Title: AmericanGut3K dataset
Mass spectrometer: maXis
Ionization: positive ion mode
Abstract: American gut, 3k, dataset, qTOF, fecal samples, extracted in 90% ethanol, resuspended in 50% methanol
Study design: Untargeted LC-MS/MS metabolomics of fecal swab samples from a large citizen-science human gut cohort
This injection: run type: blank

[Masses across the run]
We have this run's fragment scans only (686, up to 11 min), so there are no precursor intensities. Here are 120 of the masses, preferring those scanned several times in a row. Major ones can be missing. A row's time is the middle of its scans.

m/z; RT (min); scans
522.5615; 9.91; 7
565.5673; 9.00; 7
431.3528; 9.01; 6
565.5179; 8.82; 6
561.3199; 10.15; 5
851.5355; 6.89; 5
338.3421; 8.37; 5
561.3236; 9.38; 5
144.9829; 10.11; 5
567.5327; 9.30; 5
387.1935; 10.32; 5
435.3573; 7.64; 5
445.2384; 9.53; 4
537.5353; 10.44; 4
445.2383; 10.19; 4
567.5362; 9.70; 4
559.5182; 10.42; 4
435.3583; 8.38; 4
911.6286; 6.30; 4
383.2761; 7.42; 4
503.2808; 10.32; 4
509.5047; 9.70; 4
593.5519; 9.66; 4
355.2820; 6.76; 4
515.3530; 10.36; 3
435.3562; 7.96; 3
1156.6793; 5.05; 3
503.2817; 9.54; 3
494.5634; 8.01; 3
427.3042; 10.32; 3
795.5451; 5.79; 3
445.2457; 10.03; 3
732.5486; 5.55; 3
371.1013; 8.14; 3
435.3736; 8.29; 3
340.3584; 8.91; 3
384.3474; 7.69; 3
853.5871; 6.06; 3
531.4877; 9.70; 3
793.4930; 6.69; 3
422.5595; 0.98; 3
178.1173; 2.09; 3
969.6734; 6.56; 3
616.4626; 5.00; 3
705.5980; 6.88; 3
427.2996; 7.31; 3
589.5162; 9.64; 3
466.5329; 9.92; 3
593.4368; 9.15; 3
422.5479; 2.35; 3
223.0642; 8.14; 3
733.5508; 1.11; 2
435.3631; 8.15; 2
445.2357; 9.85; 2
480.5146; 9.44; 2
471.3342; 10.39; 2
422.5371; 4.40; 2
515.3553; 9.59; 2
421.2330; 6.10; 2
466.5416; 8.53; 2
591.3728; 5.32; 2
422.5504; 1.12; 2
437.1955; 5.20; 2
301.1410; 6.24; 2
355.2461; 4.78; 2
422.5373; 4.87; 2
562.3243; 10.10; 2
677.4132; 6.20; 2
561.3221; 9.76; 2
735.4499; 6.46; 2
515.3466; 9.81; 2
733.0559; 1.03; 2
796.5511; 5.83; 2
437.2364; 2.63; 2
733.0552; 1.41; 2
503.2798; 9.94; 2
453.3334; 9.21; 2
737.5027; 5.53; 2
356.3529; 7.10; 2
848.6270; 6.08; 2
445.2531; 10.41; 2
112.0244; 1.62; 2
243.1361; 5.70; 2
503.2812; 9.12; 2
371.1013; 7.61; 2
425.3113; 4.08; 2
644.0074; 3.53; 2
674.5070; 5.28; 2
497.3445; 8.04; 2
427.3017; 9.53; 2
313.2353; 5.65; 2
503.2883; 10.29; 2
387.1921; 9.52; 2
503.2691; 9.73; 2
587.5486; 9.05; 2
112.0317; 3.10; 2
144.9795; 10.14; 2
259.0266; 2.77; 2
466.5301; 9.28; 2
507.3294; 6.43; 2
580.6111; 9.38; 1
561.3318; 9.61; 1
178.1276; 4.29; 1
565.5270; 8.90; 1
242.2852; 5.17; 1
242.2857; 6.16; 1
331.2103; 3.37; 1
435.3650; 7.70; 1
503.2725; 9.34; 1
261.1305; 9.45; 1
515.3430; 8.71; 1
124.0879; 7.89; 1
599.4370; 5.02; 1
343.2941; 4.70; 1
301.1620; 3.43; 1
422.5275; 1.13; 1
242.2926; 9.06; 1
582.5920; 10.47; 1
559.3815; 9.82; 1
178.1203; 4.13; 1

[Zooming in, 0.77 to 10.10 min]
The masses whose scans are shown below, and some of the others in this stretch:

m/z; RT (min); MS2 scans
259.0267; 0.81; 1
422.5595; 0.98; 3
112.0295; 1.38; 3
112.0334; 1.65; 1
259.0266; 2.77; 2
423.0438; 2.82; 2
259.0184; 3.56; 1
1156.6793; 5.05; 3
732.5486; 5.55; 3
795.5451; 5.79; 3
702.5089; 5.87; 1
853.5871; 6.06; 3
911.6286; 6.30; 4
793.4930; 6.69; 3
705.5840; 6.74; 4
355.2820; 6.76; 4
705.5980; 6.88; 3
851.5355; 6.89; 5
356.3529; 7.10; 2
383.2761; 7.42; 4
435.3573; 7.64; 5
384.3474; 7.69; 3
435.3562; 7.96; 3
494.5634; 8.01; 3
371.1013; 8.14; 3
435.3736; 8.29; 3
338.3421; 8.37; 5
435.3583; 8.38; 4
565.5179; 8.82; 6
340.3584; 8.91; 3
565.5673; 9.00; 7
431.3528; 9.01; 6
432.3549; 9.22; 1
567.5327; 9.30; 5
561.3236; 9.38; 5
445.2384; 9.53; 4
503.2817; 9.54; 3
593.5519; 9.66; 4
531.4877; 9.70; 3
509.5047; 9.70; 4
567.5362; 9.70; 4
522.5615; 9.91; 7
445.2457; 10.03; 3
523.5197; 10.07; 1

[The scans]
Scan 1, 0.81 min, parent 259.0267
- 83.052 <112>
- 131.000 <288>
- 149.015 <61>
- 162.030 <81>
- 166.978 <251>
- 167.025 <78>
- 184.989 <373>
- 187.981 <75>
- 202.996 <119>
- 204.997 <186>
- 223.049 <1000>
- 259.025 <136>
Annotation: Reads as metal adduct ion.

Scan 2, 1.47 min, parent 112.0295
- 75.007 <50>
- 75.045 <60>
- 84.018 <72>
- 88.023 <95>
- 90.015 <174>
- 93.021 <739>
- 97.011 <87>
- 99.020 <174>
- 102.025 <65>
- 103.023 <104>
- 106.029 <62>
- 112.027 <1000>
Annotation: No confident formula. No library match.

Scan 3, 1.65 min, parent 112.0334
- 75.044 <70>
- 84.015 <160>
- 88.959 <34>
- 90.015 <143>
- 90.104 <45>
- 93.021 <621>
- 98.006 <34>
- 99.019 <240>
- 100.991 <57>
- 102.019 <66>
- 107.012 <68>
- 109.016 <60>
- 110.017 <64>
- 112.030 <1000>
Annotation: No confident formula. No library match.

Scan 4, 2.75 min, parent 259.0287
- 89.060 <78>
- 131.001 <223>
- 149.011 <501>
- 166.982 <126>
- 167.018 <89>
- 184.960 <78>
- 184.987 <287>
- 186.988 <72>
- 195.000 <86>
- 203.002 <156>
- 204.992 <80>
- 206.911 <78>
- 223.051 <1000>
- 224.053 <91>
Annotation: Precursor loses HCl to 223.051. By mass alone: 89.060 C4H9O2+. No confident formula. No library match.

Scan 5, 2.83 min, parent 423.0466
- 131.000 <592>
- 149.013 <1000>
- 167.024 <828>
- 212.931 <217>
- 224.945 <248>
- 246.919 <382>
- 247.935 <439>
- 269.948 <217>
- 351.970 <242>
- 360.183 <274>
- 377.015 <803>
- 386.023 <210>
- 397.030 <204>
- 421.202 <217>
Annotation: Formula candidates: C12H17N4O9P2+, score 0.23. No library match.

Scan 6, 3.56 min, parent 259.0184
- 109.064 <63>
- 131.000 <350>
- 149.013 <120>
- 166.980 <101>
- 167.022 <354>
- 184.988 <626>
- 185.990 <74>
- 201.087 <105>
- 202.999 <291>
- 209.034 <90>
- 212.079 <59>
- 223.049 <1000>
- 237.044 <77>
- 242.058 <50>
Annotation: Probably not a sample metabolite as such: iron adduct ion, FeC10H16O2Cl+.

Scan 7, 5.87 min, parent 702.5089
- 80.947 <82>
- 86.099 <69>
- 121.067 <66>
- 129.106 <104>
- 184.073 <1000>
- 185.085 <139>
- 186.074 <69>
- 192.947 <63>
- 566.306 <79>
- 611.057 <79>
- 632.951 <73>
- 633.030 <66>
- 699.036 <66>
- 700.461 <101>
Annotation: Lipid: PC 30:2 (C38H72NO8P, [M+H]+). Only the total of carbons and double bonds is known.
Annotated peaks:
- 184.073: C5H15NO4P+

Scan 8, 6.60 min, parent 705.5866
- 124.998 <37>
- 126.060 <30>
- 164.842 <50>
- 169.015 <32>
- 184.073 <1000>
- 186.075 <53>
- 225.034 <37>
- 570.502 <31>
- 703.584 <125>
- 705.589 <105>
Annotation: Level 3: SM 34:0;O2 | C39H81N2O6P | [M+H]+.
Annotated peaks:
- 705.589: precursor
- 184.073: C5H15NO4P+

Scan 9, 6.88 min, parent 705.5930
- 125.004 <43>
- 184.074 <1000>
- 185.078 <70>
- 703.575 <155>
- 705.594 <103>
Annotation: Fragments are those of a sphingomyelin. Mass fits SM 34:0;O2, C39H81N2O6P, as [M+H]+.
Annotated peaks:
- 705.594: precursor
- 184.074: C5H15NO4P+

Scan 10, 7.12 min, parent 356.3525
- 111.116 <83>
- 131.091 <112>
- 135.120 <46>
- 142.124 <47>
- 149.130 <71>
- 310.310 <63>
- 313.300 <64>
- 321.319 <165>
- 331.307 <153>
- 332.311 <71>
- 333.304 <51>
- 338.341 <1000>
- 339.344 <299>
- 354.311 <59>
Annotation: Ion C22H46NO2+, likely [M+H]+ of C22H45NO2; structure open.
Annotated peaks:
- 338.341: C22H44NO+ (loss of H2O)
- 310.310: C20H40NO+ (loss of C2H6O)
- 111.116: C8H15+

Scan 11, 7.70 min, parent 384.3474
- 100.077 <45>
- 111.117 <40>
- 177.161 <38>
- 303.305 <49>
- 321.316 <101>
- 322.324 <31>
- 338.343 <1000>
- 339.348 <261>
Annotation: Ion C23H46NO3+, likely [M+H]+ of C23H45NO3; structure open.
Chance of each structure for C23H45NO3 [M+H]+:
- 2-amino-8-oxotricosanoic acid, CCCCCCCCCCCCCCCC(=O)CCCCCC(N)C(=O)O (0.13)
- 23-amino-23-oxotricosanoic acid, NC(=O)CCCCCCCCCCCCCCCCCCCCCC(=O)O (0.06)
- other (0.81)
Annotated peaks:
- 338.343: C22H44NO+ (loss of CH2O2)
- 321.316: C22H41O+ (loss of CH5NO2)
- 303.305: C22H39+

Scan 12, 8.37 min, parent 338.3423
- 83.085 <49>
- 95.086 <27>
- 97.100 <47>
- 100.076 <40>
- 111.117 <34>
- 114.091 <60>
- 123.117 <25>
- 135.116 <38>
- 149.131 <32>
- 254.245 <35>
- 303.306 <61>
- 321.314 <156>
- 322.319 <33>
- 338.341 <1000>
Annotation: Ion C22H44NO+, likely [M+H]+ of C22H43NO; structure open.
Annotated peaks:
- 338.341: precursor
- 321.314: C22H41O+ (loss of NH3)
- 149.131: C11H17+
- 135.116: C10H15+
- 123.117: C9H15+
- 114.091: C6H12NO+
- 111.117: C8H15+
- 100.076: C5H10NO+
- 97.100: C7H13+
- 95.086: C7H11+
- 83.085: C6H11+

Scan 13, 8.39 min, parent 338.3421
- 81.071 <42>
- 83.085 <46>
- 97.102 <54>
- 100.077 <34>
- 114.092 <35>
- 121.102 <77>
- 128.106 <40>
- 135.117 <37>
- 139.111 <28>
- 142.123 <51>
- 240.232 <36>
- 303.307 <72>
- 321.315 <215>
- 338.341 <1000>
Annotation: Ion C22H44NO+, likely [M+H]+ of C22H43NO; structure open.
Annotated peaks:
- 338.341: precursor
- 321.315: C22H41O+ (loss of NH3)
- 240.232: C15H30NO+ (loss of C7H14)
- 142.123: C8H16NO+
- 139.111: C9H15O+
- 135.117: C10H15+
- 121.102: C9H13+
- 114.092: C6H12NO+
- 97.102: C7H13+
- 83.085: C6H11+

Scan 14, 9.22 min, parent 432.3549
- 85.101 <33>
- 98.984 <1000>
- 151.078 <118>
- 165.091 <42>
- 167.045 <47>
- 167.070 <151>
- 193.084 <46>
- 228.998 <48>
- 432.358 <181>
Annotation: Ion formula probably C28H47O3+. The selected precursor is its M+1 isotope peak.

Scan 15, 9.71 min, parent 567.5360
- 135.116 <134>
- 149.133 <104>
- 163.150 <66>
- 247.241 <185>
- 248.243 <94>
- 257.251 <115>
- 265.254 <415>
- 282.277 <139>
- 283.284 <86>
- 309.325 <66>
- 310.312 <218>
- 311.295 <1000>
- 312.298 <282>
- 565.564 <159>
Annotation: The ion is C36H71O4+.
Annotated peaks:
- 311.295: C20H39O2+
- 265.254: C18H33O+
- 247.241: C18H31+
- 149.133: C11H17+
- 135.116: C10H15+

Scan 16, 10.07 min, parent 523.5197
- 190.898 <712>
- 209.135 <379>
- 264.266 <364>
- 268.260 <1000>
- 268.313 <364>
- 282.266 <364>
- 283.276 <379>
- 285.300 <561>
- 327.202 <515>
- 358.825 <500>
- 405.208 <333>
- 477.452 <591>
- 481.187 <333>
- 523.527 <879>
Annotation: The ion is C33H67N2O2+. This scan alone may not settle the call.

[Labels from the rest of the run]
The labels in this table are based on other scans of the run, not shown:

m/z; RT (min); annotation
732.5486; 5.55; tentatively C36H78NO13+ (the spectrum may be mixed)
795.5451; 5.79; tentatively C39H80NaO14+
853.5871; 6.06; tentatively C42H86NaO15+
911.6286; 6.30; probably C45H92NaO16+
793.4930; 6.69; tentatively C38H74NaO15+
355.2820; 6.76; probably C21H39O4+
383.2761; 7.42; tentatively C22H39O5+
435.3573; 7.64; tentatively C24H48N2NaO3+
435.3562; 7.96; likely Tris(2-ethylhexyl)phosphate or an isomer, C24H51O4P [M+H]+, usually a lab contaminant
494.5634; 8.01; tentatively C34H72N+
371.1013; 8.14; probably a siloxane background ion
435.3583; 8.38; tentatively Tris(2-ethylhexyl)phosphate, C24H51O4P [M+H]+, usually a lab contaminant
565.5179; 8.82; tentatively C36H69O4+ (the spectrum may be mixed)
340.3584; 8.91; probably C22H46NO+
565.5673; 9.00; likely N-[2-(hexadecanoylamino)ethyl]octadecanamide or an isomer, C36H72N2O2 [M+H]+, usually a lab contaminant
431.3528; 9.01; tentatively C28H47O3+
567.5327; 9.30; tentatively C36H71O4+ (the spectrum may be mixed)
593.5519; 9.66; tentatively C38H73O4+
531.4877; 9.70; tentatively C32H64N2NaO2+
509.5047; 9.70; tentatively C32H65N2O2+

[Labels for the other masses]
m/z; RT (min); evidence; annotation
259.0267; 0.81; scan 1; probably a metal adduct ion
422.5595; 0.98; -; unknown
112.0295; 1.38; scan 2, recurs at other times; unknown (perhaps background, or a peak's tail)
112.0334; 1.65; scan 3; unknown
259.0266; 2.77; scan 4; unknown
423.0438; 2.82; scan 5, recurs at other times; unknown (perhaps background, or a peak's tail)
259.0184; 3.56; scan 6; probably an iron adduct ion
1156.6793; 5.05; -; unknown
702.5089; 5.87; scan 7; PC 30:2, C38H72NO8P [M+H]+
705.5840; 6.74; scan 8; SM 34:0;O2, C39H81N2O6P [M+H]+
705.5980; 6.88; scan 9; SM 34:0;O2, C39H81N2O6P [M+H]+
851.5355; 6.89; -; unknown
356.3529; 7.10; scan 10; probably C22H45NO2 [M+H]+
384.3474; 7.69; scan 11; probably C23H45NO3 [M+H]+
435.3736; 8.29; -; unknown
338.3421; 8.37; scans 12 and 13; probably C22H43NO [M+H]+
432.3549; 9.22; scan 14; perhaps an isotope peak of C28H47O3+
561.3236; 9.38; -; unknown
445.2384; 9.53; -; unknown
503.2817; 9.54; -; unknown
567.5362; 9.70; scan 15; C36H71O4+
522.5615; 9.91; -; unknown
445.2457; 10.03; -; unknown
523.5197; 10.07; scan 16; probably C33H67N2O2+